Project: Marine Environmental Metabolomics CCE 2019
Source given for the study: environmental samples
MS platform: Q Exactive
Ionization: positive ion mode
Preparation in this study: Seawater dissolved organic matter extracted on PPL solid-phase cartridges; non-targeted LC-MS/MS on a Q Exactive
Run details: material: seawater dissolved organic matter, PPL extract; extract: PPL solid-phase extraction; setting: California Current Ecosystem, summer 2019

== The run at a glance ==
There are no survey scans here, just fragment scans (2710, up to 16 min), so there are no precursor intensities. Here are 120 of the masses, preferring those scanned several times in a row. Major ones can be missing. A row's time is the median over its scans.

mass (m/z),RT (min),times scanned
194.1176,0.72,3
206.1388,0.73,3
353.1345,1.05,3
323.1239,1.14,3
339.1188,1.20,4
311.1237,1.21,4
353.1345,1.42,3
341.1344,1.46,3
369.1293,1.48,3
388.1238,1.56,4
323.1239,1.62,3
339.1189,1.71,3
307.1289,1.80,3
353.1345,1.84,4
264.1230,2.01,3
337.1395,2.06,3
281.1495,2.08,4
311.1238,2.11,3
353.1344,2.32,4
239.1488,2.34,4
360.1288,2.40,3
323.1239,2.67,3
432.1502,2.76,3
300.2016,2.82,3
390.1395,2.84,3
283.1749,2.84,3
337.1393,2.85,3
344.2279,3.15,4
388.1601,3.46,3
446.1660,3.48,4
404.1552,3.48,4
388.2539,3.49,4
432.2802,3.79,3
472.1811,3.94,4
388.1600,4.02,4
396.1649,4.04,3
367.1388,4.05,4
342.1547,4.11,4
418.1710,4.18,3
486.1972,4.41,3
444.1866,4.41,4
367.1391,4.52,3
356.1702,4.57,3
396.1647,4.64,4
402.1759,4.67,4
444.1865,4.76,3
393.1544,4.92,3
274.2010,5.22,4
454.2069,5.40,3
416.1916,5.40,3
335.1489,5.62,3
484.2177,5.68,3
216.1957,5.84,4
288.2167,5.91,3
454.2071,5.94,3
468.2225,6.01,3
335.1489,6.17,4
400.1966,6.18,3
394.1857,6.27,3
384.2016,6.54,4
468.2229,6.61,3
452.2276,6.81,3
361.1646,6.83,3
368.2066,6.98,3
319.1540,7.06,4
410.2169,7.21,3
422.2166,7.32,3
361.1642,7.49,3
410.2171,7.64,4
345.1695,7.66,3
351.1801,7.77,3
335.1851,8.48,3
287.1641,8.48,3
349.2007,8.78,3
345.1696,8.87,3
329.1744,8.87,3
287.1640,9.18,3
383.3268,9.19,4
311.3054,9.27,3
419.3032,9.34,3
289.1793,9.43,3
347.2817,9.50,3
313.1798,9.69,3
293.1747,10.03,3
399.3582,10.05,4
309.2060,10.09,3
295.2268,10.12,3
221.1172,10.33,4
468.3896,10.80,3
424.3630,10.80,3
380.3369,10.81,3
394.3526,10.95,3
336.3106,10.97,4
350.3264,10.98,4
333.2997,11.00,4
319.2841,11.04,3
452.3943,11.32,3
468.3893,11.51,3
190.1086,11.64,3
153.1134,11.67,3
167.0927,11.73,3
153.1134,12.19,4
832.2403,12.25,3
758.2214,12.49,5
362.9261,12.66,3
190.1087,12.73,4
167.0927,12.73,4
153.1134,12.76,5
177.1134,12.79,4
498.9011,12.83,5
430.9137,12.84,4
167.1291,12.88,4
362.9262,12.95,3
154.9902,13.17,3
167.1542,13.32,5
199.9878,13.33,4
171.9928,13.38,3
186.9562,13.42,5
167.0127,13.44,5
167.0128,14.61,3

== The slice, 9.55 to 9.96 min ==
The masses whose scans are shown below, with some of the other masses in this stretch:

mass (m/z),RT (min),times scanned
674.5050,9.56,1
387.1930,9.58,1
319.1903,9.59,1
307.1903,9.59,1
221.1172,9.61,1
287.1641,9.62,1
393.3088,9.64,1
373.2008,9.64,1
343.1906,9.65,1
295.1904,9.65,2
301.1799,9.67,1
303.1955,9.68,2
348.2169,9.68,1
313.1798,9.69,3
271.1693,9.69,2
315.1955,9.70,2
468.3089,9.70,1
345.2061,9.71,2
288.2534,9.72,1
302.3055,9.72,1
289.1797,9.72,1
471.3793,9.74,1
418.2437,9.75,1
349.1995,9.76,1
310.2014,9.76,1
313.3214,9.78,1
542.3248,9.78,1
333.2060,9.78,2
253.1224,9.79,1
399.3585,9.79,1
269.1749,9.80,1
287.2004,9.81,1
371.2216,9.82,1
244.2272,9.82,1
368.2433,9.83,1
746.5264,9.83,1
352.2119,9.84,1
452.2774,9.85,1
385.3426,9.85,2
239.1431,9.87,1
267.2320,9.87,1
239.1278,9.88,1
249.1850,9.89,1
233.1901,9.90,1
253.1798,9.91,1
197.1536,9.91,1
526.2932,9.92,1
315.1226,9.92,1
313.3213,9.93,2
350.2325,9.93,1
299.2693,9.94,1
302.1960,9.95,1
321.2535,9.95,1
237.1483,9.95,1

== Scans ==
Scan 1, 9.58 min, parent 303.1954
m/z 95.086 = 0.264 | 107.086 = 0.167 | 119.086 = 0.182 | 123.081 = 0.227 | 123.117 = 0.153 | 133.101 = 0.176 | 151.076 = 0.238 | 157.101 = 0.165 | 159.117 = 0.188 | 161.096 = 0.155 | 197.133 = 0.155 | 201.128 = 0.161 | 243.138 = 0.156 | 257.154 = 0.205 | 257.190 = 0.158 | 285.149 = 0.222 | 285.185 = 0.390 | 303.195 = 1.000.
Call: Composition C19H27O3+; not identified further. Estimated probability 1.00.
Assigned peaks:
m/z 303.195 C19H27O3+ precursor
m/z 285.185 C19H25O2+
m/z 257.190 C18H25O+
m/z 257.154 C17H21O2+
m/z 243.138 C16H19O2+
m/z 201.128 C14H17O+
m/z 197.133 C15H17+
m/z 161.096 C11H13O+
m/z 159.117 C12H15+
m/z 157.101 C12H13+
m/z 151.076 C9H11O2+
m/z 133.101 C10H13+
m/z 123.117 C9H15+
m/z 123.081 C8H11O+
m/z 119.086 C9H11+
m/z 107.086 C8H11+
m/z 95.086 C7H11+

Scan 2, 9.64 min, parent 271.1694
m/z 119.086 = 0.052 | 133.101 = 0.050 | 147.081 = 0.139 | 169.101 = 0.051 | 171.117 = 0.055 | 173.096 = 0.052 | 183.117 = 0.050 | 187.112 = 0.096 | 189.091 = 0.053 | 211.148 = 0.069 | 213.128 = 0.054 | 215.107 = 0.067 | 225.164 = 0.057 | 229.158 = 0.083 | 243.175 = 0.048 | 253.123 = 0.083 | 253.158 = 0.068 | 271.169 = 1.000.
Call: Composition C18H23O2+; not identified further. Estimated probability 0.99.
Assigned peaks:
m/z 271.169 C18H23O2+ precursor
m/z 243.175 C17H23O+
m/z 225.164 C17H21+
m/z 215.107 C14H15O2+
m/z 213.128 C15H17O+
m/z 211.148 C16H19+
m/z 189.091 C12H13O2+
m/z 187.112 C13H15O+
m/z 183.117 C14H15+
m/z 173.096 C12H13O+
m/z 171.117 C13H15+
m/z 169.101 C13H13+
m/z 147.081 C10H11O+
m/z 133.101 C10H13+
m/z 119.086 C9H11+

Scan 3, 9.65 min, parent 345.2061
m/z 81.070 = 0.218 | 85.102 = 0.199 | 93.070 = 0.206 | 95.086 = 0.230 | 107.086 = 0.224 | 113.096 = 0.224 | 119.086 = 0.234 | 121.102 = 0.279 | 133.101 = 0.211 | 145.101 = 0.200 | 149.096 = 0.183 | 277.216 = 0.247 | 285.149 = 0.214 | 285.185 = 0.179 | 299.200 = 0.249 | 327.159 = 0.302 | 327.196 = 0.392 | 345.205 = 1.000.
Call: Composition C21H29O4+; not identified further. Estimated probability 0.99.
Assigned peaks:
m/z 345.205 C21H29O4+ precursor
m/z 327.196 C21H27O3+
m/z 285.149 C18H21O3+
m/z 149.096 C10H13O+
m/z 145.101 C11H13+
m/z 133.101 C10H13+
m/z 121.102 C9H13+
m/z 119.086 C9H11+
m/z 113.096 C7H13O+
m/z 107.086 C8H11+
m/z 95.086 C7H11+
m/z 93.070 C7H9+
m/z 85.102 C6H13+
m/z 81.070 C6H9+

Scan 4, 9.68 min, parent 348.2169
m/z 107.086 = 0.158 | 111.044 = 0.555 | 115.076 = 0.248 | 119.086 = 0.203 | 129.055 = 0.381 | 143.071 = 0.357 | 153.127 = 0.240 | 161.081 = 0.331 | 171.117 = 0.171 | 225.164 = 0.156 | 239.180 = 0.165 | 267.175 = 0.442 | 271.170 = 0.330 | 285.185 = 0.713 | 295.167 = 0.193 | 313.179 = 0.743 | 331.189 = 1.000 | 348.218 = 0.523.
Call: C20H30NO4+; most likely C20H26O4 as [M+NH4]+. No structure assigned. Estimated probability 0.72.
Assigned peaks:
m/z 348.218 C20H30NO4+ precursor
m/z 271.170 C18H23O2+
m/z 267.175 C19H23O+
m/z 239.180 C18H23+
m/z 225.164 C17H21+
m/z 171.117 C13H15+
m/z 161.081 C7H13O4+
m/z 153.127 C10H17O+
m/z 143.071 C7H11O3+
m/z 129.055 C6H9O3+
m/z 119.086 C9H11+
m/z 115.076 C6H11O2+
m/z 111.044 C6H7O2+
m/z 107.086 C8H11+

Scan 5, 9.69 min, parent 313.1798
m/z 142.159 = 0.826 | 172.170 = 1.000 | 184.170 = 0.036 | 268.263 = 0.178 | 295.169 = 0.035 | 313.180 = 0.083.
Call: Composition C20H25O3+; not identified further. This scan alone may not settle the call. Much of the strong signal is not assigned to this ion.

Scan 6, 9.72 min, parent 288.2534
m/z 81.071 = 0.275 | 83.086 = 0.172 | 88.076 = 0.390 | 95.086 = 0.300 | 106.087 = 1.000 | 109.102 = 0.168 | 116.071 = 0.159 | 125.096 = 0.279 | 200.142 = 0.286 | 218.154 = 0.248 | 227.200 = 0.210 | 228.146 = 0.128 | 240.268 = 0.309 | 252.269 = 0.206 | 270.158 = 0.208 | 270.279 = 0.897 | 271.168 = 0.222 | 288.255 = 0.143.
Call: Composition C16H34NO3+; not identified further. Estimated probability 0.97.
Ranked candidates for C16H33NO3 [M+H]+:
Lauryl diethanolamide, CCCCCCCCCCCC(=O)N(CCO)CCO, p=0.32
N-[2-(2-hydroxyethoxy)ethyl]dodecanamide, CCCCCCCCCCCC(=O)NCCOCCO, p=0.06
other, p=0.62
Assigned peaks:
m/z 288.255 C16H34NO3+ precursor
m/z 125.096 C8H13O+
m/z 116.071 C5H10NO2+
m/z 109.102 C8H13+
m/z 106.087 C4H12NO2+
m/z 95.086 C7H11+
m/z 88.076 C4H10NO+
m/z 83.086 C6H11+
m/z 81.071 C6H9+

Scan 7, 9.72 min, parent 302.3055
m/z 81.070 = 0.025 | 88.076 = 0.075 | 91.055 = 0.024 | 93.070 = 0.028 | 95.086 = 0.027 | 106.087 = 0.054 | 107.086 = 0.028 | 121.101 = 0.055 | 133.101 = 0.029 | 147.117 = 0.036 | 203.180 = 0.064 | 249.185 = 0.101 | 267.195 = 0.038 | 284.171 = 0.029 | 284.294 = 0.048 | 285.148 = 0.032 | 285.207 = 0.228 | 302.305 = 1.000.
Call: Best ion formula, uncertain: C18H40NO2+.

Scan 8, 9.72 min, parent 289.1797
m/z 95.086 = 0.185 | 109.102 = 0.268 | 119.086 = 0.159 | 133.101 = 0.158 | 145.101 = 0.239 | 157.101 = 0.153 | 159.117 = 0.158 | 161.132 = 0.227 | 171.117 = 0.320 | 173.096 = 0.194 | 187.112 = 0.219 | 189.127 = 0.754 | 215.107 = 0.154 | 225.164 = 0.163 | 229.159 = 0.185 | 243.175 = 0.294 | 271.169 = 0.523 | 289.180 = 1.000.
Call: Composition C18H25O3+; not identified further. Estimated probability 1.00.
Assigned peaks:
m/z 289.180 C18H25O3+ precursor
m/z 271.169 C18H23O2+
m/z 243.175 C17H23O+
m/z 229.159 C16H21O+
m/z 225.164 C17H21+
m/z 215.107 C14H15O2+
m/z 189.127 C13H17O+
m/z 187.112 C13H15O+
m/z 173.096 C12H13O+
m/z 171.117 C13H15+
m/z 161.132 C12H17+
m/z 159.117 C12H15+
m/z 157.101 C12H13+
m/z 145.101 C11H13+
m/z 133.101 C10H13+
m/z 119.086 C9H11+
m/z 109.102 C8H13+
m/z 95.086 C7H11+

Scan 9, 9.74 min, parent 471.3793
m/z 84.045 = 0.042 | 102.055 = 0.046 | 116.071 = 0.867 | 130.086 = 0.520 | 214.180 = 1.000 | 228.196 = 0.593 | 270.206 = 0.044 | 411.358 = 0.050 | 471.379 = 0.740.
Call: C26H51N2O5+; most likely C26H50N2O5 as [M+H]+. No structure assigned. Estimated probability 0.85. Class: Carboxylic acids and derivatives.
Assigned peaks:
m/z 471.379 C26H51N2O5+ precursor
m/z 411.358 C24H47N2O3+
m/z 228.196 C13H26NO2+
m/z 214.180 C12H24NO2+
m/z 130.086 C6H12NO2+
m/z 116.071 C5H10NO2+
m/z 102.055 C4H8NO2+
m/z 84.045 C4H6NO+

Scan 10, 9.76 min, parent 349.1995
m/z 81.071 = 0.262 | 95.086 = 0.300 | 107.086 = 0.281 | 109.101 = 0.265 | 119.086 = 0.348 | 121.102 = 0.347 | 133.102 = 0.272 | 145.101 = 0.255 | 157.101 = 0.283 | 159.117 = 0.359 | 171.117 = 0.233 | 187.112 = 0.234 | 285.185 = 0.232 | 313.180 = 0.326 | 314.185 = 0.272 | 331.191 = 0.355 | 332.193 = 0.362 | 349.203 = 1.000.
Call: C20H29O5+; most likely C20H28O5 as [M+H]+. No structure assigned. Estimated probability 0.85.
Assigned peaks:
m/z 349.203 C20H29O5+ precursor
m/z 331.191 C20H27O4+
m/z 285.185 C19H25O2+
m/z 187.112 C13H15O+
m/z 171.117 C13H15+
m/z 159.117 C12H15+
m/z 157.101 C12H13+
m/z 145.101 C11H13+
m/z 133.102 C10H13+
m/z 121.102 C9H13+
m/z 119.086 C9H11+
m/z 109.101 C8H13+
m/z 107.086 C8H11+
m/z 95.086 C7H11+
m/z 81.071 C6H9+

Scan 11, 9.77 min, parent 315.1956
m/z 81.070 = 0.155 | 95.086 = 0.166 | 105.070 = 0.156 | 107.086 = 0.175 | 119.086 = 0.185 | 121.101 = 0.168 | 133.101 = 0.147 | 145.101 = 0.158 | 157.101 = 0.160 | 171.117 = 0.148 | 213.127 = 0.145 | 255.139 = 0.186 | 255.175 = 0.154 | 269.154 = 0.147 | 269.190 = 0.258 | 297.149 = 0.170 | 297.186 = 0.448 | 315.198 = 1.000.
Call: Level 3: related to the [M+H-2H2O]+ ion of 7-hydroxy-10-(hydroxymethyl)-4,8,11,15-tetramethylbicyclo[11.2.0]pentadeca-4,8,14-trien-6-one, CC1=CC(=O)C(O)C(C)=CC(CO)C(C)CC2C=C(C)C2CC1, with +O2 (+31.9898 Da). That gives C20H27O3+. The formula is firmer than the structure.
Assigned peaks:
m/z 315.198 C20H27O3+ precursor
m/z 297.186 C20H25O2+
m/z 269.154 C18H21O2+
m/z 255.139 C17H19O2+
m/z 213.127 C15H17O+
m/z 171.117 C13H15+
m/z 157.101 C12H13+
m/z 145.101 C11H13+
m/z 133.101 C10H13+
m/z 121.101 C9H13+
m/z 119.086 C9H11+
m/z 107.086 C8H11+
m/z 105.070 C8H9+
m/z 95.086 C7H11+
m/z 81.070 C6H9+

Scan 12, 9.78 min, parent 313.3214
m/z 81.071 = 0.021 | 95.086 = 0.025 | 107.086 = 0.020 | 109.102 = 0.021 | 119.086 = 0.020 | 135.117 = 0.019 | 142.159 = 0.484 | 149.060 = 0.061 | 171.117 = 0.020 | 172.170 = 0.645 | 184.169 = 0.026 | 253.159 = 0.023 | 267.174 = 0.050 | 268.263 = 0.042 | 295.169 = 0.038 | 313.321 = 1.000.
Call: C19H41N2O+; most likely C19H40N2O as [M+H]+. No structure assigned. Estimated probability 0.95.
Assigned peaks:
m/z 313.321 C19H41N2O+ precursor
m/z 184.169 C11H22NO+
m/z 172.170 C10H22NO+
m/z 142.159 C9H20N+

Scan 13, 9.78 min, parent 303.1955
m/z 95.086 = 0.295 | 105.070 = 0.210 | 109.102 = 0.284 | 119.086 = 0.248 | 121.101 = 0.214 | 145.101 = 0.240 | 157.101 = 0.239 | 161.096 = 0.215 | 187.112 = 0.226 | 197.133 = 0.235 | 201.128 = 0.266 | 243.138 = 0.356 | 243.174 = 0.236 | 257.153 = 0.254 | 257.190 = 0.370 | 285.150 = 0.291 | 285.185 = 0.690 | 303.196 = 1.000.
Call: Composition C19H27O3+; not identified further. Estimated probability 0.99.
Assigned peaks:
m/z 303.196 C19H27O3+ precursor
m/z 285.185 C19H25O2+
m/z 243.174 C17H23O+
m/z 243.138 C16H19O2+
m/z 201.128 C14H17O+
m/z 197.133 C15H17+
m/z 187.112 C13H15O+
m/z 161.096 C11H13O+
m/z 157.101 C12H13+
m/z 145.101 C11H13+
m/z 121.101 C9H13+
m/z 119.086 C9H11+
m/z 109.102 C8H13+
m/z 105.070 C8H9+
m/z 95.086 C7H11+

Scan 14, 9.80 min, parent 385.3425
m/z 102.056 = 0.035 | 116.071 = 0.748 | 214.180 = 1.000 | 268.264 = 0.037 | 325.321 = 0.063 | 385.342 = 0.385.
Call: C22H45N2O3+; most likely C22H44N2O3 as [M+H]+. No structure assigned. Estimated probability 0.99.
Assigned peaks:
m/z 385.342 C22H45N2O3+ precursor
m/z 325.321 C20H41N2O+
m/z 214.180 C12H24NO2+
m/z 116.071 C5H10NO2+

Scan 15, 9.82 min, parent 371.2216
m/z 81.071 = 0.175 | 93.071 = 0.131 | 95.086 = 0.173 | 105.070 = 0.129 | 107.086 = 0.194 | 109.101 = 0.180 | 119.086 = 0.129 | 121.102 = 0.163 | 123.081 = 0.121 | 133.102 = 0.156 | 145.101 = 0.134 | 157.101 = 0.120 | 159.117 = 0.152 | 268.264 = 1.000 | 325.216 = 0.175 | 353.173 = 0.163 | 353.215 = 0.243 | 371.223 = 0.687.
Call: Composition C23H31O4+; not identified further. Estimated probability 1.00.
Ranked candidates for C23H30O4 [M+H]+:
Nestoron, C=C1CC2C3CCC4=CC(=O)CCC4C3CCC2(C)C1(OC(C)=O)C(C)=O, p=0.16
other, p=0.84
Assigned peaks:
m/z 371.223 C23H31O4+ precursor
m/z 325.216 C22H29O2+
m/z 159.117 C12H15+
m/z 157.101 C12H13+
m/z 145.101 C11H13+
m/z 133.102 C10H13+
m/z 123.081 C8H11O+
m/z 121.102 C9H13+
m/z 119.086 C9H11+
m/z 109.101 C8H13+
m/z 107.086 C8H11+
m/z 105.070 C8H9+
m/z 95.086 C7H11+
m/z 93.071 C7H9+
m/z 81.071 C6H9+

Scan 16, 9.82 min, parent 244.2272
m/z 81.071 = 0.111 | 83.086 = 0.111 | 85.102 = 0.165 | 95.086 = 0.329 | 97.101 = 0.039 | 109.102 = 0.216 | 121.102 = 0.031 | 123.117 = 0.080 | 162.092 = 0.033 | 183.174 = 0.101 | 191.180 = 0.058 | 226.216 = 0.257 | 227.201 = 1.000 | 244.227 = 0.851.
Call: [M+H]+ of C14H29NO2; a weak lead is N-lauroylethanolamine, CCCCCCCCCCCC(=O)NCCO or something close to it. Estimated probability 0.51.
Assigned peaks:
m/z 244.227 C14H30NO2+ precursor
m/z 227.201 C14H27O2+
m/z 226.216 C14H28NO+
m/z 191.180 C14H23+
m/z 183.174 C12H23O+
m/z 123.117 C9H15+
m/z 109.102 C8H13+
m/z 95.086 C7H11+
m/z 85.102 C6H13+
m/z 83.086 C6H11+
m/z 81.071 C6H9+

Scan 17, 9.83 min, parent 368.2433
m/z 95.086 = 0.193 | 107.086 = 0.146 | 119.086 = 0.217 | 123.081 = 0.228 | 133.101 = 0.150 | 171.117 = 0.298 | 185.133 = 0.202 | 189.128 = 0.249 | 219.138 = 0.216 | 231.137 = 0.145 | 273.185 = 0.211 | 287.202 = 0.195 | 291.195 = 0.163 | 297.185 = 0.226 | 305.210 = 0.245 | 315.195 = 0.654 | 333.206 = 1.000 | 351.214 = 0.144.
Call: C20H34NO5+; most likely C20H30O5 as [M+NH4]+. No structure assigned. Estimated probability 0.99.
Assigned peaks:
m/z 297.185 C20H25O2+
m/z 287.202 C19H27O2+
m/z 273.185 C18H25O2+
m/z 219.138 C14H19O2+
m/z 189.128 C13H17O+
m/z 185.133 C14H17+
m/z 171.117 C13H15+
m/z 133.101 C10H13+
m/z 123.081 C8H11O+
m/z 119.086 C9H11+
m/z 107.086 C8H11+
m/z 95.086 C7H11+

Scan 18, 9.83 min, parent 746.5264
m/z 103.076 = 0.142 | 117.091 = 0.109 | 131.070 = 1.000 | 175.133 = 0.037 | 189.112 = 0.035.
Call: C36H76NO14+; most likely C36H72O14 as [M+NH4]+. No structure assigned. Estimated probability 0.74.
Ranked candidates for C36H72O14 [M+NH4]+:
CC(O)COC(C)COC(C)COC(C)COC(C)COC(C)COC(C)COC(C)COC(C)COC(C)COC(C)COC(C)C(=O)O (in silico), p=0.10
CC(O)COC(C)COC(C)COC(C)COC(C)COC(C)COC(C)COC(C)COC(C)COC(C)COC(C)COCCC(=O)O, p=0.05
other, p=0.85
Assigned peaks:
m/z 131.070 C6H11O3+
m/z 117.091 C6H13O2+
m/z 103.076 C5H11O2+

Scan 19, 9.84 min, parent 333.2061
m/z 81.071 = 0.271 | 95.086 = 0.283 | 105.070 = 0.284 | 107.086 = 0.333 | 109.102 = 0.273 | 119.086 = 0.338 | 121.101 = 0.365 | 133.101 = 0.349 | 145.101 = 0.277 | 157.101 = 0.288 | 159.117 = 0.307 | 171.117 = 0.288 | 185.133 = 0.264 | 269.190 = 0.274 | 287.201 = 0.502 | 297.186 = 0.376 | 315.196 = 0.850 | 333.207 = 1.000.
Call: Appears at about the same time as scan 17, and the two masses fit one molecule, C20H30O5, as [M+NH4]+ there and [M+H-H2O]+ here. So this ion is probably C20H29O4+.
Assigned peaks:
m/z 333.207 C20H29O4+ precursor
m/z 315.196 C20H27O3+
m/z 297.186 C20H25O2+
m/z 287.201 C19H27O2+
m/z 269.190 C19H25O+
m/z 185.133 C14H17+
m/z 171.117 C13H15+
m/z 159.117 C12H15+
m/z 157.101 C12H13+
m/z 145.101 C11H13+
m/z 133.101 C10H13+
m/z 121.101 C9H13+
m/z 119.086 C9H11+
m/z 109.102 C8H13+
m/z 107.086 C8H11+
m/z 105.070 C8H9+
m/z 95.086 C7H11+
m/z 81.071 C6H9+

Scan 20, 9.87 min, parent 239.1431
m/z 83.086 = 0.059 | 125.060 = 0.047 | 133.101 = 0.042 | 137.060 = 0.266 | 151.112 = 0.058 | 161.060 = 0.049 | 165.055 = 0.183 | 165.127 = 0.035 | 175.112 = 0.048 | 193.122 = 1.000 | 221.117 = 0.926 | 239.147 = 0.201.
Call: Best ion formula, uncertain: C17H19O+. This scan alone may not settle the call. Much of the strong signal is not assigned to this ion.

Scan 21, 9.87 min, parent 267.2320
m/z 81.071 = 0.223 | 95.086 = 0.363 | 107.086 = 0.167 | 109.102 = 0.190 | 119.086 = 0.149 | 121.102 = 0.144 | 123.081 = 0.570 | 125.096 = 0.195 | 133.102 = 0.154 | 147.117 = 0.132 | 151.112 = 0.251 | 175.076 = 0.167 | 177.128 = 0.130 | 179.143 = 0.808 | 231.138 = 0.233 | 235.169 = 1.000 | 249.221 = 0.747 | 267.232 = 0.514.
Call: Composition C17H31O2+; not identified further. Estimated probability 1.00.
Assigned peaks:
m/z 267.232 C17H31O2+ precursor
m/z 249.221 C17H29O+
m/z 179.143 C12H19O+
m/z 151.112 C10H15O+
m/z 133.102 C10H13+
m/z 125.096 C8H13O+
m/z 123.081 C8H11O+
m/z 121.102 C9H13+
m/z 119.086 C9H11+
m/z 109.102 C8H13+
m/z 107.086 C8H11+
m/z 95.086 C7H11+
m/z 81.071 C6H9+

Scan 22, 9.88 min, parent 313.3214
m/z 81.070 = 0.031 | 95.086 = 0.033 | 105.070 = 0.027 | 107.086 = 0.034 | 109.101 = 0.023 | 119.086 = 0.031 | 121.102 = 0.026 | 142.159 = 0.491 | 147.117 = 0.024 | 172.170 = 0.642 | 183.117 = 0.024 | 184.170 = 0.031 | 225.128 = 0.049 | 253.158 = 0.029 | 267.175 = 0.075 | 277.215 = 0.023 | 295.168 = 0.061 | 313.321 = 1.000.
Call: C19H41N2O+; most likely C19H40N2O as [M+H]+. No structure assigned. Estimated probability 0.95.
Assigned peaks:
m/z 313.321 C19H41N2O+ precursor
m/z 184.170 C11H22NO+
m/z 172.170 C10H22NO+
m/z 142.159 C9H20N+
m/z 121.102 C9H13+
m/z 119.086 C9H11+
m/z 107.086 C8H11+
m/z 105.070 C8H9+
m/z 95.086 C7H11+
m/z 81.070 C6H9+

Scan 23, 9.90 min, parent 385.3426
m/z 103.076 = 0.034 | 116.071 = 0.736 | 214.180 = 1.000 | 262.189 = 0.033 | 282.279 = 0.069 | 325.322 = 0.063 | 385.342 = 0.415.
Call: C22H45N2O3+; most likely C22H44N2O3 as [M+H]+. No structure assigned. Estimated probability 0.98.
Assigned peaks:
m/z 385.342 C22H45N2O3+ precursor
m/z 325.322 C20H41N2O+
m/z 214.180 C12H24NO2+
m/z 116.071 C5H10NO2+

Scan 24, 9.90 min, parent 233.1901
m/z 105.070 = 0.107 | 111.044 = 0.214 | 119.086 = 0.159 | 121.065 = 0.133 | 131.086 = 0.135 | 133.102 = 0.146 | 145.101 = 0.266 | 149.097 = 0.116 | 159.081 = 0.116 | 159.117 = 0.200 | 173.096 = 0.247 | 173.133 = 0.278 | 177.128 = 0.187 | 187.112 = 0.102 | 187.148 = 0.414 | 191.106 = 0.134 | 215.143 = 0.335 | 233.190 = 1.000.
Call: Composition C16H25O+; not identified further. Estimated probability 0.99.
Assigned peaks:
m/z 233.190 C16H25O+ precursor
m/z 187.148 C14H19+
m/z 177.128 C12H17O+
m/z 173.133 C13H17+
m/z 159.117 C12H15+
m/z 149.097 C10H13O+
m/z 145.101 C11H13+
m/z 133.102 C10H13+
m/z 131.086 C10H11+
m/z 121.065 C8H9O+
m/z 119.086 C9H11+
m/z 105.070 C8H9+

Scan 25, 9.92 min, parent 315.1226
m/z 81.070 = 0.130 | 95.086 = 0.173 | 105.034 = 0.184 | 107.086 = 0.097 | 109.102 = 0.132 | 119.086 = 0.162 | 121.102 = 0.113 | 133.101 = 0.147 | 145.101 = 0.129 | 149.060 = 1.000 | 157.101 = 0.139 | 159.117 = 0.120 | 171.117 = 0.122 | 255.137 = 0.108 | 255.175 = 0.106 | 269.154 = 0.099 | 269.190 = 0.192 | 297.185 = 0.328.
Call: [M+H]+ of C18H18O5; probably Diethylene glycol dibenzoate, O=C(OCCOCCOC(=O)c1ccccc1)c1ccccc1 or a near isomer. Estimated probability 0.76.
Ranked candidates for C18H18O5 [M+H]+:
Diethylene glycol dibenzoate, O=C(OCCOCCOC(=O)c1ccccc1)c1ccccc1, p=0.29
other, p=0.71
Assigned peaks:
m/z 171.117 C13H15+
m/z 159.117 C12H15+
m/z 157.101 C12H13+
m/z 149.060 C9H9O2+
m/z 145.101 C11H13+
m/z 133.101 C10H13+
m/z 121.102 C9H13+
m/z 119.086 C9H11+
m/z 109.102 C8H13+
m/z 107.086 C8H11+
m/z 105.034 C7H5O+
m/z 95.086 C7H11+
m/z 81.070 C6H9+

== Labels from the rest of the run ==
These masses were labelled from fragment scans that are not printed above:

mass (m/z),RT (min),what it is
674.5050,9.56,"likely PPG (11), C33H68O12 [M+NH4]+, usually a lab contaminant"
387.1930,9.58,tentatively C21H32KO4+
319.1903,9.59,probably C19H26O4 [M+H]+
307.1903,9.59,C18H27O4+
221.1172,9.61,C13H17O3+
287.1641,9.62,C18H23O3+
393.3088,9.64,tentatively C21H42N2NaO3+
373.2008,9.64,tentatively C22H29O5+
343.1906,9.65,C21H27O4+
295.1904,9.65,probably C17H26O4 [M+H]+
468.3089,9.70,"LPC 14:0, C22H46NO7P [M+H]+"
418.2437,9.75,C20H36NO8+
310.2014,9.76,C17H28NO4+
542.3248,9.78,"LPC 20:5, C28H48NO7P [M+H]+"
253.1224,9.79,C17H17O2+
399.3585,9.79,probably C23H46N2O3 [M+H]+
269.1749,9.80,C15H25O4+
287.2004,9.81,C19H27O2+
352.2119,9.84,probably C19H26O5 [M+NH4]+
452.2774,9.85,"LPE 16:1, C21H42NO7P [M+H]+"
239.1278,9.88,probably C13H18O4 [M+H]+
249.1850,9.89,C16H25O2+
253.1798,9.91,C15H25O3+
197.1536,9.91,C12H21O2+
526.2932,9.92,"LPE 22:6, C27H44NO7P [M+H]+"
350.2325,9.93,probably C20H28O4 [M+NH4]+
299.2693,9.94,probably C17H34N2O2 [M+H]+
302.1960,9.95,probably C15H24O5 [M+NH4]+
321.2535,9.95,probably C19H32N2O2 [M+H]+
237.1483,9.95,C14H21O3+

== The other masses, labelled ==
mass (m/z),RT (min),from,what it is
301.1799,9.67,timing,probably [M+H-H2O]+ of the molecule that gives 319.1903 (C19H26O4)
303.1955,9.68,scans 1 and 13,C19H27O3+
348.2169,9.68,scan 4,probably C20H26O4 [M+NH4]+
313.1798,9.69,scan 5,probably C20H25O3+ (the spectrum may be mixed)
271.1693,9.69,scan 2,C18H23O2+
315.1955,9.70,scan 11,C20H27O3+
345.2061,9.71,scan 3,C21H29O4+
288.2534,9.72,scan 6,C16H34NO3+
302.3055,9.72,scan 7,tentatively C18H40NO2+
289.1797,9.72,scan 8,C18H25O3+
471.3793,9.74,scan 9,probably C26H50N2O5 [M+H]+
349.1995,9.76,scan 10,probably C20H28O5 [M+H]+
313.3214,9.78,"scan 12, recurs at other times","probably C19H40N2O [M+H]+ (perhaps background, or a peak's tail)"
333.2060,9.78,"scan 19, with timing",probably [M+H-H2O]+ of the molecule that gives 368.2433 (C20H30O5)
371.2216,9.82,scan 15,C23H31O4+
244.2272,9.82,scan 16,"tentatively N-lauroylethanolamine or an isomer, C14H29NO2 [M+H]+"
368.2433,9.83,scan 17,probably C20H30O5 [M+NH4]+
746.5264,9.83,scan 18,probably C36H72O14 [M+NH4]+
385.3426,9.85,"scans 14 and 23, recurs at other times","probably C22H44N2O3 [M+H]+ (perhaps background, or a peak's tail)"
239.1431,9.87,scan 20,tentatively C17H19O+ (the spectrum may be mixed)
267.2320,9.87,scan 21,C17H31O2+
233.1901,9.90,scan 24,C16H25O+
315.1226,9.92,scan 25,"likely Diethylene glycol dibenzoate or an isomer, C18H18O5 [M+H]+, usually a lab contaminant"
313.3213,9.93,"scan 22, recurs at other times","probably C19H40N2O [M+H]+ (perhaps background, or a peak's tail)"

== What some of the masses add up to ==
- At 9.59 min, 2 masses probably come from one molecule, C19H26O4: 319.1903 [M+H]+ and 301.1799 [M+H-H2O]+.
- At 9.83 min, 2 masses probably come from one molecule, C20H30O5: 368.2433 [M+NH4]+ and 333.2060 [M+H-H2O]+.